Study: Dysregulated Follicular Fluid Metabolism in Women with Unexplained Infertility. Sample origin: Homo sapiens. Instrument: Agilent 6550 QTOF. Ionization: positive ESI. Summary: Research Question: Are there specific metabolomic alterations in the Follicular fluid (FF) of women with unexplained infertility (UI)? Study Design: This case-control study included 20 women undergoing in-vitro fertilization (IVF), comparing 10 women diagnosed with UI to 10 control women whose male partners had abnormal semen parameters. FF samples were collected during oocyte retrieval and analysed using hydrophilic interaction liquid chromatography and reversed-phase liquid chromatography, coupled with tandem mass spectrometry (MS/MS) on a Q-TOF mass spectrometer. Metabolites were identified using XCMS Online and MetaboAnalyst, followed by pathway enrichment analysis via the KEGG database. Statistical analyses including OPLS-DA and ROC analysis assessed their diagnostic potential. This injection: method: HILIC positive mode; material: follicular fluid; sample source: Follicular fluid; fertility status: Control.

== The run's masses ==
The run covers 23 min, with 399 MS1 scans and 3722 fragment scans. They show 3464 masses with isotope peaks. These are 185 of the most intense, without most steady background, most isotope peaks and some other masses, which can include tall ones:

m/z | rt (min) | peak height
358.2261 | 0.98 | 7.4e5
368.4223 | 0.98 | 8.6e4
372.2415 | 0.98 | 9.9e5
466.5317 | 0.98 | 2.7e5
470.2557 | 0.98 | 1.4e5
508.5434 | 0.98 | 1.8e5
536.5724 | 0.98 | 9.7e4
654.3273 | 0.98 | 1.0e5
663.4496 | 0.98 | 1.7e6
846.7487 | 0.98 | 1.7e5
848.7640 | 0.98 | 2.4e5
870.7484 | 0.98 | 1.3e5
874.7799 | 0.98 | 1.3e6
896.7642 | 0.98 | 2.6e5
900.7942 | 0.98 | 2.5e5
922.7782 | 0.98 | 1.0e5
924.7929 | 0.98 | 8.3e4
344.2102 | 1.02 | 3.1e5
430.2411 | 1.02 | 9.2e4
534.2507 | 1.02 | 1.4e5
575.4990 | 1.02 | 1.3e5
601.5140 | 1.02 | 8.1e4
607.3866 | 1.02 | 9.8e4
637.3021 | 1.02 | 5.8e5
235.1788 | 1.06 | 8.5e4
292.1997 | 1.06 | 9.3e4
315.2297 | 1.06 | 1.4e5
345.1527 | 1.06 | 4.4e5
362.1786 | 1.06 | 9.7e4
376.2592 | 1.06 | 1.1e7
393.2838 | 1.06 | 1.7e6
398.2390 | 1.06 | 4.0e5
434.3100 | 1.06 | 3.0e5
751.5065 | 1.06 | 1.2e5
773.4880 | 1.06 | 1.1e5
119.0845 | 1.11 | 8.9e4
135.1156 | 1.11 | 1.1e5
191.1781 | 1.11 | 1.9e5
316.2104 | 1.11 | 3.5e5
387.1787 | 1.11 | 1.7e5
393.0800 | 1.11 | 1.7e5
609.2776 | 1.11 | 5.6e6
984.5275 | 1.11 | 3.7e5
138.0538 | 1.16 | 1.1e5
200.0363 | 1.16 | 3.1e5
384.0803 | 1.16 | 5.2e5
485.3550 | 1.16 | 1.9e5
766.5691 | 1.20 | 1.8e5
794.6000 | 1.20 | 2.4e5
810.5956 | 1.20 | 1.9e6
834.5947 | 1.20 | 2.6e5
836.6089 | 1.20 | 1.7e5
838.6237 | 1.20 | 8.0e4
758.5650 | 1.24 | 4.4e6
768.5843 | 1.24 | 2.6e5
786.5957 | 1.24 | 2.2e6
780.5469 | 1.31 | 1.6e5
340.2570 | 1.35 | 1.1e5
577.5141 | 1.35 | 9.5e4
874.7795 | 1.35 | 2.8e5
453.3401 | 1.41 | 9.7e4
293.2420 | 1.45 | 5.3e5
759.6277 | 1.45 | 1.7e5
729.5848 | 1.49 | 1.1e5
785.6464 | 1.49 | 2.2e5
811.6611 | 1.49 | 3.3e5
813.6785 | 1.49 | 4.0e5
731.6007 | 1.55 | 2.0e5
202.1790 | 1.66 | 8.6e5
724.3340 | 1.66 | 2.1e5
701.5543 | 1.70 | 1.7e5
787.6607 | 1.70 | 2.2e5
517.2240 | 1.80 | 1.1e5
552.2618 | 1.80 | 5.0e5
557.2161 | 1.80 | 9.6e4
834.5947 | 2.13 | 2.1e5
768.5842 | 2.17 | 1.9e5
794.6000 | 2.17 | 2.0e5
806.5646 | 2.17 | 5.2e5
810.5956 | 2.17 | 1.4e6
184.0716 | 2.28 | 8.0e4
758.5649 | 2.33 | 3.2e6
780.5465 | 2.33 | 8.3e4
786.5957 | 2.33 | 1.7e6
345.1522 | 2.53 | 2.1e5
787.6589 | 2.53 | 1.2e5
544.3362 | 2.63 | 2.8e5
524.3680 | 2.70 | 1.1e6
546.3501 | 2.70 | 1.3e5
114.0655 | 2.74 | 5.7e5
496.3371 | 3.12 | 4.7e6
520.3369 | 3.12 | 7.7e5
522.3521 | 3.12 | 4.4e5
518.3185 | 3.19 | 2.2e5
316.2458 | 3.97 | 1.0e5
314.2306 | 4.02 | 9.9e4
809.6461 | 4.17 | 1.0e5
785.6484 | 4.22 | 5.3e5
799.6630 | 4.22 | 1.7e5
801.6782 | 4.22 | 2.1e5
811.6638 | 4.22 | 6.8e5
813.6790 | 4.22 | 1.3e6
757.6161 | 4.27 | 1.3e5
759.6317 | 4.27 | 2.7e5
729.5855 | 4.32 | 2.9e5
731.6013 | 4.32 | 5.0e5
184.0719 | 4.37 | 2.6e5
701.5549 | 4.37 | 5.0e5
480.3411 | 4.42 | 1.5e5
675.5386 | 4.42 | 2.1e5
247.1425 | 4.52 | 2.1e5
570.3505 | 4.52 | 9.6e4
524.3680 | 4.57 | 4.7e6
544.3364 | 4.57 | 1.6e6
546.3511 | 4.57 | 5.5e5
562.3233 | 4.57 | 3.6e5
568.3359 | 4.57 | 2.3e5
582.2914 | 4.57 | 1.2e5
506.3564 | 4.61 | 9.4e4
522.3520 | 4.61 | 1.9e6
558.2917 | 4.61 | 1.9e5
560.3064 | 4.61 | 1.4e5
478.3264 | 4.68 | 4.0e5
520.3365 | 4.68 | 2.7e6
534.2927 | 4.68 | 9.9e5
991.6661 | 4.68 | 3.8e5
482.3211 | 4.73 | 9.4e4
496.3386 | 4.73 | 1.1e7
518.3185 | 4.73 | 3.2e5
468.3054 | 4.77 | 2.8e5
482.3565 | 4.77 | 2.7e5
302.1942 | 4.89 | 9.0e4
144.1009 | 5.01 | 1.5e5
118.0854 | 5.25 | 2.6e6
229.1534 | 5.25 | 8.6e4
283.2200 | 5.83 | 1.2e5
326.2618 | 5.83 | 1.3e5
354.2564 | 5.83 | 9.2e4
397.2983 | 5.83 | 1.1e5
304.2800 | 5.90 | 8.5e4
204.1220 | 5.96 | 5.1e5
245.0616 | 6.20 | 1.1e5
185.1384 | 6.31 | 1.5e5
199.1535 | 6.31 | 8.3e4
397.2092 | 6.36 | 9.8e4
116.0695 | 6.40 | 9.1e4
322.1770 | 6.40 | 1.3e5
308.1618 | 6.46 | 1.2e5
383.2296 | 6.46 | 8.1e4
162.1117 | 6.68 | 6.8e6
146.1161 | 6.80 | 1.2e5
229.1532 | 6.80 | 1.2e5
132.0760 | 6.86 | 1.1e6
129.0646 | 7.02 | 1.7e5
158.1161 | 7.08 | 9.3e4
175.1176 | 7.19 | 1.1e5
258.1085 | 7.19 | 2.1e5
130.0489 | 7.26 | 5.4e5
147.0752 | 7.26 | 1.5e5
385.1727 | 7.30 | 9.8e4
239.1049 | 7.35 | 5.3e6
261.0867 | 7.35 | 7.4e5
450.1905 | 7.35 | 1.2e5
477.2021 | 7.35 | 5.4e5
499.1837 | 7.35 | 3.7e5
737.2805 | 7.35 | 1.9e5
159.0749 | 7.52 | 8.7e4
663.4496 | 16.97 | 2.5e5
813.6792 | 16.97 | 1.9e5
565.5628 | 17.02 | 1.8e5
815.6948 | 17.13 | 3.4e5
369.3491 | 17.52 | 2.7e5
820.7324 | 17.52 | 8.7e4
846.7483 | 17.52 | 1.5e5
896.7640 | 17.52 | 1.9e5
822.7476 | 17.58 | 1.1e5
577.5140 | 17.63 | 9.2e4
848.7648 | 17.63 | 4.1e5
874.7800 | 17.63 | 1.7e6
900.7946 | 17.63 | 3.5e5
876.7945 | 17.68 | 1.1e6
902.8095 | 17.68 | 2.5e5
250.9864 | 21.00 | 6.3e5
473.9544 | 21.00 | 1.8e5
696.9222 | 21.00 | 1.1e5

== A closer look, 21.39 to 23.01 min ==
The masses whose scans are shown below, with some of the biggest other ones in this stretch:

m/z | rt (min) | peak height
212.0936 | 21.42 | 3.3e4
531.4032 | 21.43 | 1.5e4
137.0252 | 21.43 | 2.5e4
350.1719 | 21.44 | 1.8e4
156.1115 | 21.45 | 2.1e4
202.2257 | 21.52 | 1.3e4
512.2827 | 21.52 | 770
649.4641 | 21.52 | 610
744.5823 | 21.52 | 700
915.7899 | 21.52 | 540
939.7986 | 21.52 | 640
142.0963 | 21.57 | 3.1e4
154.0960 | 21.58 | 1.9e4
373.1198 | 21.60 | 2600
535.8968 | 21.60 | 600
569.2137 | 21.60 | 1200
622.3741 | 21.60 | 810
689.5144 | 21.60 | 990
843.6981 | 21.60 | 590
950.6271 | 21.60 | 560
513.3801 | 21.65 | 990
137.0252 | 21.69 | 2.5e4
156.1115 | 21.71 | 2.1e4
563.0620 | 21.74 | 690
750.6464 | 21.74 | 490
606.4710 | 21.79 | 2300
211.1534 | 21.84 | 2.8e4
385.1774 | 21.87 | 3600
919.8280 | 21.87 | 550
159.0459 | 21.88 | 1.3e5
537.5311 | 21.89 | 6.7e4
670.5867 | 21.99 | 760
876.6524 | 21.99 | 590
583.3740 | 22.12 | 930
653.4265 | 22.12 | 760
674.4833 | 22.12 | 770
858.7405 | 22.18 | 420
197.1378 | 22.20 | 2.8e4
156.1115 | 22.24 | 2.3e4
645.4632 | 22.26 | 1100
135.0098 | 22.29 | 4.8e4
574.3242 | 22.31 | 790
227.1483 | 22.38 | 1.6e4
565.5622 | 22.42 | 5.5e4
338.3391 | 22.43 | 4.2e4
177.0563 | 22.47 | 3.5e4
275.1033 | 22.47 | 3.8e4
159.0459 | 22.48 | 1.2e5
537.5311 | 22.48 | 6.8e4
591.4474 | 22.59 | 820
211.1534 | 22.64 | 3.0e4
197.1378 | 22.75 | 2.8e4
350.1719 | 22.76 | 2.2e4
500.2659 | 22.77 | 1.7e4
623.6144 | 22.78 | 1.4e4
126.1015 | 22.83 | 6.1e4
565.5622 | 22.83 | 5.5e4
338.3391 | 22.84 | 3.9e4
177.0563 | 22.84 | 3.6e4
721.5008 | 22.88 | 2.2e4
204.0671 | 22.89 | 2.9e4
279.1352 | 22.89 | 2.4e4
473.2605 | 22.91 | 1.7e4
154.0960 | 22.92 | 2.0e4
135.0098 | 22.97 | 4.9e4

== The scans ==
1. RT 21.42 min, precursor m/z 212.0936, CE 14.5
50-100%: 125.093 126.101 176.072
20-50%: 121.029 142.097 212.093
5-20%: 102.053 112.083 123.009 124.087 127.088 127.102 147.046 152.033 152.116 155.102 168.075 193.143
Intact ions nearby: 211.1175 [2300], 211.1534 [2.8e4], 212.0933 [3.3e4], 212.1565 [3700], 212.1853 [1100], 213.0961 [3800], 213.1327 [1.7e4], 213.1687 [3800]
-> Precursor loses 2 H2O to 176.072. Fragments with one fitting formula: 126.101 C6H12N3+.

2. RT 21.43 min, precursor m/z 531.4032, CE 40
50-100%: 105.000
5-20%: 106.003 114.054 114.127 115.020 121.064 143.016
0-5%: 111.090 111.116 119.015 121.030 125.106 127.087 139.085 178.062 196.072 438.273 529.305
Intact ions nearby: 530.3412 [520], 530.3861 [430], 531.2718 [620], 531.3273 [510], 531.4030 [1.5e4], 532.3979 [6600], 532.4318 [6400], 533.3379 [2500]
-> Fragments with one fitting formula: 121.064 C8H9O+, 114.054 C5H8NO2+.

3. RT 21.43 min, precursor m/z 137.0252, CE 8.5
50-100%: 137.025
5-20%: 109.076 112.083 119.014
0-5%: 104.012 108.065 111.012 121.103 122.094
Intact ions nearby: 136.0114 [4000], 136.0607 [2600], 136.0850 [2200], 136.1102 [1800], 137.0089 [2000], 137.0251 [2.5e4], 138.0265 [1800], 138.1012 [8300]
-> Ion formula probably C4H9O3S+. This scan alone may not settle the call.

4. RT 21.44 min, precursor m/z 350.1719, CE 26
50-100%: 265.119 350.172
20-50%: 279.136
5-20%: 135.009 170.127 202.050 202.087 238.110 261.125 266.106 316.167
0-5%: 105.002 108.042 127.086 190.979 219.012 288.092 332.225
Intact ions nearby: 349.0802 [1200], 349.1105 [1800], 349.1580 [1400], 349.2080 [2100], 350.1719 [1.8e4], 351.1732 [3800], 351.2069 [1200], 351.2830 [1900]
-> Fragments with one fitting formula: 127.086 C6H11N2O+.

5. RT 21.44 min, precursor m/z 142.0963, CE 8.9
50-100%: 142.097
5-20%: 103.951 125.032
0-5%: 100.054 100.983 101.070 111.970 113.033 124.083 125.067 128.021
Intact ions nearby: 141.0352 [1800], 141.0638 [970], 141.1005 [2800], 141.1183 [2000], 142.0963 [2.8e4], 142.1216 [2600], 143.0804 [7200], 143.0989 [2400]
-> Ion formula probably C6H12N3O+.

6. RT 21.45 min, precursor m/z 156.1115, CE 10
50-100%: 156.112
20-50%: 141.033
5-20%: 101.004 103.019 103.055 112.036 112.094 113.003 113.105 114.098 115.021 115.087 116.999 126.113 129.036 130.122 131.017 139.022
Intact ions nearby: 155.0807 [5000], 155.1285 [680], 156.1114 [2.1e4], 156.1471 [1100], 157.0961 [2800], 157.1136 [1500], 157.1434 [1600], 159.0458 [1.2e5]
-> Precursor loses HNCO to 113.105.

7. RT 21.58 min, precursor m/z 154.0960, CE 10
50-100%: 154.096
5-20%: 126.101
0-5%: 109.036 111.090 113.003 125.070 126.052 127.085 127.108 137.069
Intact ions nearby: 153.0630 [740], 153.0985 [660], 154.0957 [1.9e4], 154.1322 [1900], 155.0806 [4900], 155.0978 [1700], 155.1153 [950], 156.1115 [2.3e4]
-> Ion formula probably C7H12N3O+.
Peak assignments: 111.090: C6H11N2+ (HNCO lost); 125.070: C6H9N2O+ (CH3N lost); 126.101: C6H12N3+ (CO lost); 127.085: C6H11N2O+ (HCN lost); 137.069: C7H9N2O+ (NH3 lost); 154.096: C7H12N3O+ precursor

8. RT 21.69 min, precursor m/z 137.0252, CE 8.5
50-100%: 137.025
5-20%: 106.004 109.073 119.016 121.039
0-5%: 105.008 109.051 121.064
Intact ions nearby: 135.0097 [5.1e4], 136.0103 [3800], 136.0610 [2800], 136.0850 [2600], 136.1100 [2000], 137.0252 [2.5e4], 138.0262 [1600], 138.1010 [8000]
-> Ion formula probably C4H9O3S+. This scan alone may not settle the call.

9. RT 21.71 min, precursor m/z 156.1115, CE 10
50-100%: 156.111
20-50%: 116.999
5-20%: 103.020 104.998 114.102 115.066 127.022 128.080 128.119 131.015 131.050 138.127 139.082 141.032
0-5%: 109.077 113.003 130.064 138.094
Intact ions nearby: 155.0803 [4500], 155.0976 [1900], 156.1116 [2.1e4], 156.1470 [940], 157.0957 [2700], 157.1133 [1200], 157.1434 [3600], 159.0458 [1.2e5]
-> Precursor loses C2H4 to 128.080, C2H2O to 114.102. Fragments with one fitting formula: 114.102 C5H12N3+.

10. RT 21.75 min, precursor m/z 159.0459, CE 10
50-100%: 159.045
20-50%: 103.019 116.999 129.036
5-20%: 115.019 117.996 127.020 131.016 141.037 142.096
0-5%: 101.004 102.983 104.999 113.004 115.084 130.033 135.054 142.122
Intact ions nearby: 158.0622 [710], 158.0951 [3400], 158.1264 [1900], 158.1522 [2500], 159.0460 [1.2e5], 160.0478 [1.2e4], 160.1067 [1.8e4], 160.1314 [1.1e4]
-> Precursor loses CH2O to 129.036, CH4O to 127.020, C3H6 to 116.999.

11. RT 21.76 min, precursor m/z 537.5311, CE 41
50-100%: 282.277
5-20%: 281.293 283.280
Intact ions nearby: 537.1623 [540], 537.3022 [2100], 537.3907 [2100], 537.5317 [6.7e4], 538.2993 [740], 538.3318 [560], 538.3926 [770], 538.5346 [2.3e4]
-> Tentatively N-[2-(hexadecanoylamino)ethyl]hexadecanamide, CCCCCCCCCCCCCCCC(=O)NCCNC(=O)CCCCCCCCCCCCCCC or a related isomer (C34H68N2O2, [M+H]+).
Peak assignments: 281.293: C18H37N2+; 282.277: C18H36NO+

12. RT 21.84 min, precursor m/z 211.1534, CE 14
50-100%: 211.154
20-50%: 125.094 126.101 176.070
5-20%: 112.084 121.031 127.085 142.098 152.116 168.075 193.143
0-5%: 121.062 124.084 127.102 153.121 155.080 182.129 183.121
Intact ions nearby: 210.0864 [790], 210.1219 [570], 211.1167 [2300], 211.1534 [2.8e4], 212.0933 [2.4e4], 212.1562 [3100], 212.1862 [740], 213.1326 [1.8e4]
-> Precursor loses H2O to 193.143. Fragments with one fitting formula: 127.085 C6H11N2O+.

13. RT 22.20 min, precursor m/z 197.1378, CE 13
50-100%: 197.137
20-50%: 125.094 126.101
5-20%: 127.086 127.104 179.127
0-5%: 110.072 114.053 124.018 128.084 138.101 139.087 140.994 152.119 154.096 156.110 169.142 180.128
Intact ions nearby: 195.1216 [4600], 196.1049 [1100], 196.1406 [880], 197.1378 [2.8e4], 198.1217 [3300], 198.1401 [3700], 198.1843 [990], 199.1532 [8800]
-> Precursor loses H2O to 179.127. Tentative formulas, best first: C9H17N4O+ 0.52. The first would be C9H16N4O as [M+H]+. Under C9H17N4O+: peaks explained: 179.127 C9H15N4+, 154.096 C7H12N3O+, 138.101 C7H12N3+, 127.086 C6H11N2O+, 126.101 C6H12N3+.

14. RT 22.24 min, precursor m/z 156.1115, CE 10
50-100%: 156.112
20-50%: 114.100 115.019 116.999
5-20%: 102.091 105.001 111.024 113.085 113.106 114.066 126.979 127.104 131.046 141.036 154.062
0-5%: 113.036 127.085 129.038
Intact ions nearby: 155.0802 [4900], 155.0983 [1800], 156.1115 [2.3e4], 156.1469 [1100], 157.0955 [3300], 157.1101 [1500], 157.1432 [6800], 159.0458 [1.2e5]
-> Precursor loses C2H2O to 114.100, HNCO to 113.106. Fragments with one fitting formula: 102.091 C5H12NO+.

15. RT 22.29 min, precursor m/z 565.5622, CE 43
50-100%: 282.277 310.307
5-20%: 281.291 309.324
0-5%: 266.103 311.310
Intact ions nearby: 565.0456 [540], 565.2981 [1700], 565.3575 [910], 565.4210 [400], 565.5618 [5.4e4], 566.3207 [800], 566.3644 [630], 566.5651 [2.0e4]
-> Likely N-[2-(hexadecanoylamino)ethyl]octadecanamide, CCCCCCCCCCCCCCCCCC(=O)NCCNC(=O)CCCCCCCCCCCCCCC or a close isomer (C36H72N2O2, [M+H]+).
Peak assignments: 282.277: C18H36NO+; 309.324: C20H41N2+; 310.307: C20H40NO+

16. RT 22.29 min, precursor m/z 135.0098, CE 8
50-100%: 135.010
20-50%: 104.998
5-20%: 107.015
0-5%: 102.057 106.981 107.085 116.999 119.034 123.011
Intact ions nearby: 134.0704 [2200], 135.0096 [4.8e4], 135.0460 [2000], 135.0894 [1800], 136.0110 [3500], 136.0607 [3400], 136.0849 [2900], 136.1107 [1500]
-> Precursor loses CO to 107.015, CH2O to 104.998.

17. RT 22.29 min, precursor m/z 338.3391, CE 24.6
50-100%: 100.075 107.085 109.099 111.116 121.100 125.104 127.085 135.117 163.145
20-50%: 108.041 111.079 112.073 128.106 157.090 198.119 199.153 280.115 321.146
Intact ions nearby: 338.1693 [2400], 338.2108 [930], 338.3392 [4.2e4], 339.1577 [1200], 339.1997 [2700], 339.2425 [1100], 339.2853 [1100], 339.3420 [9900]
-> Ion formula probably C22H44NO+. Much of the strong signal is not assigned to this ion.

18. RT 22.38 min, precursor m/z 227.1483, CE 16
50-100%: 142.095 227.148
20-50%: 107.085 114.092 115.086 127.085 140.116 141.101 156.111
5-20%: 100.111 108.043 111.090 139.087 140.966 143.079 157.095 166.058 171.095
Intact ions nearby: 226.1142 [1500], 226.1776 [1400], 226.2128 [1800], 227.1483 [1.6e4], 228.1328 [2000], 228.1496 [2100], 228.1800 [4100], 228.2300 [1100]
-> Fragments with one fitting formula: 141.101 C7H13N2O+, 115.086 C5H11N2O+, 100.111 C6H14N+.

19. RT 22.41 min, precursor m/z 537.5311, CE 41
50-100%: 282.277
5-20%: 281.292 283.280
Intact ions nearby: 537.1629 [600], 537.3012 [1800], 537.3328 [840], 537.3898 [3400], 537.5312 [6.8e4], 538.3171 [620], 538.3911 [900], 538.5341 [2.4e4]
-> Tentatively N-[2-(hexadecanoylamino)ethyl]hexadecanamide, CCCCCCCCCCCCCCCC(=O)NCCNC(=O)CCCCCCCCCCCCCCC or a related isomer (C34H68N2O2, [M+H]+). Class: Fatty Acyls.
Peak assignments: 281.292: C18H37N2+; 282.277: C18H36NO+

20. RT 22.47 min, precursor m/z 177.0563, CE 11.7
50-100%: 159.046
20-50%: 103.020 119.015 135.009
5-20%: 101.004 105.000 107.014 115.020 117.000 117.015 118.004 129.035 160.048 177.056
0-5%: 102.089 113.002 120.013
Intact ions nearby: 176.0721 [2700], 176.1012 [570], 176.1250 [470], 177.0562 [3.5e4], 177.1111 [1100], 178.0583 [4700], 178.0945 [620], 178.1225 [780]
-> Probably not a sample metabolite as such: aluminium adduct ion, AlC5H12NO4+.

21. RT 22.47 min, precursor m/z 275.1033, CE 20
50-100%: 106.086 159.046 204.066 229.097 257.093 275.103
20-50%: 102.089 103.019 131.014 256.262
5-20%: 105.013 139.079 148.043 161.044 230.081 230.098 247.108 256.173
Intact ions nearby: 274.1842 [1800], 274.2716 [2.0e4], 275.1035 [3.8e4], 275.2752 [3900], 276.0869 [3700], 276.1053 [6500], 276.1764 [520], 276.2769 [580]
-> Precursor loses H2O to 257.093, CO to 247.108, CH2O2 to 229.097. Fragments with one fitting formula: 106.086 C4H12NO2+.

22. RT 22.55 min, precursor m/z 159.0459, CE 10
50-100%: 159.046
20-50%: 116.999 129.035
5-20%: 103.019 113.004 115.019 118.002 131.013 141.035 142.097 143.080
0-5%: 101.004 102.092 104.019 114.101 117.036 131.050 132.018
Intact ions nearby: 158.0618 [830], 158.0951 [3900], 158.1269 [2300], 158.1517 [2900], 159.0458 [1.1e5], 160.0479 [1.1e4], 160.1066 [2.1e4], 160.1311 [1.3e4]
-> Precursor loses H2O to 141.035, CH2O to 129.035, C3H6 to 116.999, C2H6O to 113.004.

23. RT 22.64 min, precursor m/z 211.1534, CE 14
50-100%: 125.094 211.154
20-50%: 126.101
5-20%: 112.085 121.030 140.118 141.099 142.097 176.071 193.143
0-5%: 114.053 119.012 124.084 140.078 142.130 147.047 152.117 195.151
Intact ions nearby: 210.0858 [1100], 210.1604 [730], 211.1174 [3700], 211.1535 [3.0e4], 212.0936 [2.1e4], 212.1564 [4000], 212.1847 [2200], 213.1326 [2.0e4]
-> Precursor loses H2O to 193.143. Fragments with one fitting formula: 152.117 C8H14N3+, 142.097 C6H12N3O+, 126.101 C6H12N3+.

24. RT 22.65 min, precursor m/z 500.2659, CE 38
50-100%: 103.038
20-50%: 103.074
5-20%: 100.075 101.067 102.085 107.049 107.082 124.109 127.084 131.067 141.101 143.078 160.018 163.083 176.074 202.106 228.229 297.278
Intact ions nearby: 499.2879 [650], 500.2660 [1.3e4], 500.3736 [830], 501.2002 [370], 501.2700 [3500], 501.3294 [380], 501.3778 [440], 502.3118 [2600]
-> Fragments with one fitting formula: 141.101 C7H13N2O+, 103.074 C5H11O2+, 100.075 C5H10NO+.

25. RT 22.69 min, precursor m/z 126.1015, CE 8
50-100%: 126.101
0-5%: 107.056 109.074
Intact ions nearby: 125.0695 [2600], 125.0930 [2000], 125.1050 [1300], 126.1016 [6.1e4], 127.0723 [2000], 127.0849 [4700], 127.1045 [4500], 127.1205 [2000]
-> Ion formula probably C6H12N3+. This scan alone may not settle the call.

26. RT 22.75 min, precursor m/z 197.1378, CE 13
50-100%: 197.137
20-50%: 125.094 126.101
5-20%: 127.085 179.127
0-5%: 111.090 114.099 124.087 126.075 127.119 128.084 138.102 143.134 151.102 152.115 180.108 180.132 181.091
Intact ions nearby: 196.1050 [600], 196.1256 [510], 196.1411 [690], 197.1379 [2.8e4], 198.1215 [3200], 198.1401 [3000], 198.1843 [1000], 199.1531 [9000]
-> Precursor loses H2O to 179.127. Tentative formulas, best first: C9H17N4O+ 0.84. The first would be C9H16N4O as [M+H]+. Under C9H17N4O+: fragments: 179.127 C9H15N4+, 138.102 C7H12N3+, 127.085 C6H11N2O+, 126.101 C6H12N3+.

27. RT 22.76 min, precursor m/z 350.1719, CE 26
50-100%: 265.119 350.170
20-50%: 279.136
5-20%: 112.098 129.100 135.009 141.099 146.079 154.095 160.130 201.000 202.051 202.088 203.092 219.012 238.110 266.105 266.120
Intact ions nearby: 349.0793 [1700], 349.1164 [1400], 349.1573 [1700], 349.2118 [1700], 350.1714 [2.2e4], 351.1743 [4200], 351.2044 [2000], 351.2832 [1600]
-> Tentative formulas, best first: C22H24NO3+ 0.16.

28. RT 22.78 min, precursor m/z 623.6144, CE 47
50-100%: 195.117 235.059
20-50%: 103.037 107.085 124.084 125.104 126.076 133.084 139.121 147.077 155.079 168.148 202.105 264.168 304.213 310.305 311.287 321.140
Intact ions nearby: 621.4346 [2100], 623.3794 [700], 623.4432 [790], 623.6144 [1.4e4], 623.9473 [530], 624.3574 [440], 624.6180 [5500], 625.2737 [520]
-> Fragments with one fitting formula: 168.148 C9H18N3+, 139.121 C8H15N2+, 107.085 C8H11+.

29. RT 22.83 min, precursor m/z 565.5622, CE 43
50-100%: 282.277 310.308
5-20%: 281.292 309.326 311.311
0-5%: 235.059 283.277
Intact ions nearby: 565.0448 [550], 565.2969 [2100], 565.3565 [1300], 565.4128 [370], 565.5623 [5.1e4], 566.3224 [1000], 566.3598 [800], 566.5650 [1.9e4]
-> Likely N-[2-(hexadecanoylamino)ethyl]octadecanamide, CCCCCCCCCCCCCCCCCC(=O)NCCNC(=O)CCCCCCCCCCCCCCC or a close isomer (C36H72N2O2, [M+H]+).
Peak assignments: 282.277: C18H36NO+; 310.308: C20H40NO+

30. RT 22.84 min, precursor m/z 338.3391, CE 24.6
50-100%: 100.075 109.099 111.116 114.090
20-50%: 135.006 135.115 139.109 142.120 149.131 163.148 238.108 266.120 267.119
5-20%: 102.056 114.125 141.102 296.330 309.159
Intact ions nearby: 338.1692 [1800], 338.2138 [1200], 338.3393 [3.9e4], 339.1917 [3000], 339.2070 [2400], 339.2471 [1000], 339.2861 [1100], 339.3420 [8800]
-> Ion formula probably C22H44NO+. This scan alone may not settle the call. Much of the strong signal is not assigned to this ion.

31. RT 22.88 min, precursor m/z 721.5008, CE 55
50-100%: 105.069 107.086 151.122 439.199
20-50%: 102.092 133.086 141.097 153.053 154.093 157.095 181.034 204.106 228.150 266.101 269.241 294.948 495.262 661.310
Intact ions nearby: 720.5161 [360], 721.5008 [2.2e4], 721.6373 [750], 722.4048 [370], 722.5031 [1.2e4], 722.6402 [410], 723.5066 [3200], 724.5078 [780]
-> Fragments with one fitting formula: 105.069 C8H9+.

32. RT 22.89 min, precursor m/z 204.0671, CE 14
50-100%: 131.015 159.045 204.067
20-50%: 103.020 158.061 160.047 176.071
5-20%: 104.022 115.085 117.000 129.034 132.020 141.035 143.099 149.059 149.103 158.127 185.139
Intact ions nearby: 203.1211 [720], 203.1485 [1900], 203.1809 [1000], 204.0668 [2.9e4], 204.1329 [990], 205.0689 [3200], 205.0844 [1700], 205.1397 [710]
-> Precursor loses CH3NO to 159.045, CH2O2 to 158.061.

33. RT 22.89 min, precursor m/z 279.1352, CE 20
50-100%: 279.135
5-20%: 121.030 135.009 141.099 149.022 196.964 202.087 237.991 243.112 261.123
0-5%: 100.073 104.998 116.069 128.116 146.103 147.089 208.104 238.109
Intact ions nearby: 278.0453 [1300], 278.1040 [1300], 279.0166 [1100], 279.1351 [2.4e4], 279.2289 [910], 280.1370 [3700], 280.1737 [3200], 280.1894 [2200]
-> Fragments with one fitting formula: 116.069 C5H10NO2+.

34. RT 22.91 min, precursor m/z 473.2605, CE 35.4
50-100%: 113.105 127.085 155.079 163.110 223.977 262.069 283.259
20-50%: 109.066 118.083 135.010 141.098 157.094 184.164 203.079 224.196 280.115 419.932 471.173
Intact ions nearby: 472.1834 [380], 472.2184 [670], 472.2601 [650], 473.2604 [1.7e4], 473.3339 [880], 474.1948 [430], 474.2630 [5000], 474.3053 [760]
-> Fragments with one fitting formula: 163.110 C11H15O+.

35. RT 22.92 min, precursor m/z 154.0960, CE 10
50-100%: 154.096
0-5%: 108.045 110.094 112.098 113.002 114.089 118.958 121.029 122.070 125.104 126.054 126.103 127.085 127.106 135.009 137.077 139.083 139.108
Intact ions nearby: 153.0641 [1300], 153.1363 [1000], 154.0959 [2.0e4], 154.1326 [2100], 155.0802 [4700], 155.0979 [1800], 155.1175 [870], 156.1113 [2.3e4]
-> Precursor loses HCN to 127.085, CH4O to 122.070. Fragments with one fitting formula: 122.070 C6H8N3+.

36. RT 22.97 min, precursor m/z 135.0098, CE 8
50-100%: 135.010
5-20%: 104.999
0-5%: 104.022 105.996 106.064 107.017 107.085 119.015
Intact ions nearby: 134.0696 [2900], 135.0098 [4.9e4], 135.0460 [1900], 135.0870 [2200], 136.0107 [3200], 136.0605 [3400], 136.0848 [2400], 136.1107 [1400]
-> Precursor loses CH2O to 104.999. Tentative formulas, best first: C4H7O3S+ 0.37.

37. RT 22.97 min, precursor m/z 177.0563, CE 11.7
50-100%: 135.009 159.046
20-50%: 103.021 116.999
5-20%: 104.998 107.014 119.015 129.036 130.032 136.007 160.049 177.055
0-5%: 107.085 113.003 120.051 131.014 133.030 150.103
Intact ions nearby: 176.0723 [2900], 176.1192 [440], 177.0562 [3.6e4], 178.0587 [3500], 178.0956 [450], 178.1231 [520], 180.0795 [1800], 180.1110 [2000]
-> Probably not a sample metabolite as such: aluminium adduct ion, AlC5H12NO4+.

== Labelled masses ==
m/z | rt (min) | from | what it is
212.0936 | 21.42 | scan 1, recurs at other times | unknown (perhaps background, or a peak's tail)
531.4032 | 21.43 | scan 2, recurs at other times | unknown (perhaps background, or a peak's tail)
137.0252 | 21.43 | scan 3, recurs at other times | tentatively C4H9O3S+ (perhaps background, or a peak's tail)
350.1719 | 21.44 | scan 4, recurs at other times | unknown (perhaps background, or a peak's tail)
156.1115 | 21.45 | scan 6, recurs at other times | unknown (perhaps background, or a peak's tail)
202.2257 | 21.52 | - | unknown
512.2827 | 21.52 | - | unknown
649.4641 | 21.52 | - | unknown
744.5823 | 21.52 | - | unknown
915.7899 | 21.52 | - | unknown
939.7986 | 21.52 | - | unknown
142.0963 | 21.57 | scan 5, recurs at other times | tentatively C6H12N3O+ (perhaps background, or a peak's tail)
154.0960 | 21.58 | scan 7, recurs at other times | tentatively C7H12N3O+ (perhaps background, or a peak's tail)
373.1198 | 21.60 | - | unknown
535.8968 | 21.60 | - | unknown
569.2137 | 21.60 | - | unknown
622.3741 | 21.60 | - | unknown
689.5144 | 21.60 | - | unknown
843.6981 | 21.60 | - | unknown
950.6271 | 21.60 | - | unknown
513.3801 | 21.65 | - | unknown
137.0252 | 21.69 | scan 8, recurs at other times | tentatively C4H9O3S+ (perhaps background, or a peak's tail)
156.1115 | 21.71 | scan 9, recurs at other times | unknown (perhaps background, or a peak's tail)
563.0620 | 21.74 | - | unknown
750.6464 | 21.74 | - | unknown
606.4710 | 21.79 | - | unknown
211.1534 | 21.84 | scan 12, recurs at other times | unknown (perhaps background, or a peak's tail)
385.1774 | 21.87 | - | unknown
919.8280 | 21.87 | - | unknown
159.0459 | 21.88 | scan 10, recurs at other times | unknown (perhaps background, or a peak's tail)
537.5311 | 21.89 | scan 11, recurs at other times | tentatively N-[2-(hexadecanoylamino)ethyl]hexadecanamide or an isomer, C34H68N2O2 [M+H]+, usually a lab contaminant (perhaps background, or a peak's tail)
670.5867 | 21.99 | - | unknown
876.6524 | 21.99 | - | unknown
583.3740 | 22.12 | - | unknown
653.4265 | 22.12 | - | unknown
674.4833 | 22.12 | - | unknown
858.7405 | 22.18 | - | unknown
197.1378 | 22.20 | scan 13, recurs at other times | unknown (perhaps background, or a peak's tail)
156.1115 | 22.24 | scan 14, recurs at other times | unknown (perhaps background, or a peak's tail)
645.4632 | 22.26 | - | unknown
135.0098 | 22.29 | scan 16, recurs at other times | unknown (perhaps background, or a peak's tail)
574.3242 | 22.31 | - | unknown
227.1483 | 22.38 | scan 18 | unknown
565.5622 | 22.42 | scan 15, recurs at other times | likely N-[2-(hexadecanoylamino)ethyl]octadecanamide or an isomer, C36H72N2O2 [M+H]+, usually a lab contaminant (perhaps background, or a peak's tail)
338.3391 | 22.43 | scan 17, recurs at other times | tentatively C22H44NO+ (the spectrum may be mixed) (perhaps background, or a peak's tail)
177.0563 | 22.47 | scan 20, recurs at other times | probably an aluminium adduct ion (perhaps background, or a peak's tail)
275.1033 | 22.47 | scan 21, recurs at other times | unknown (perhaps background, or a peak's tail)
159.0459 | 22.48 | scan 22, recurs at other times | unknown (perhaps background, or a peak's tail)
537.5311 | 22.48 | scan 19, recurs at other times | tentatively N-[2-(hexadecanoylamino)ethyl]hexadecanamide or an isomer, C34H68N2O2 [M+H]+, usually a lab contaminant (perhaps background, or a peak's tail)
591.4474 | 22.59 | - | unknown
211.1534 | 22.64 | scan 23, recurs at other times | unknown (perhaps background, or a peak's tail)
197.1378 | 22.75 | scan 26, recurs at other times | unknown (perhaps background, or a peak's tail)
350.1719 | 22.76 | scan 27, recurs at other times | unknown (perhaps background, or a peak's tail)
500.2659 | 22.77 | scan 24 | unknown
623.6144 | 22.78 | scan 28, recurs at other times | unknown (perhaps background, or a peak's tail)
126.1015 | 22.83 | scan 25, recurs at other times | tentatively C6H12N3+ (perhaps background, or a peak's tail)
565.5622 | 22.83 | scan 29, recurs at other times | likely N-[2-(hexadecanoylamino)ethyl]octadecanamide or an isomer, C36H72N2O2 [M+H]+, usually a lab contaminant (perhaps background, or a peak's tail)
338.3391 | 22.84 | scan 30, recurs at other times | tentatively C22H44NO+ (the spectrum may be mixed) (perhaps background, or a peak's tail)
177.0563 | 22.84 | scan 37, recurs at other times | probably an aluminium adduct ion (perhaps background, or a peak's tail)
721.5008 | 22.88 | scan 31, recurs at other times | unknown (perhaps background, or a peak's tail)
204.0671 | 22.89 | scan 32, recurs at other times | unknown (perhaps background, or a peak's tail)
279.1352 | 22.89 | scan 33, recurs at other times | unknown (perhaps background, or a peak's tail)
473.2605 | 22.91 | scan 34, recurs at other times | unknown (perhaps background, or a peak's tail)
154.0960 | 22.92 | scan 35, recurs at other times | unknown (perhaps background, or a peak's tail)
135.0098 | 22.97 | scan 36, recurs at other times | unknown (perhaps background, or a peak's tail)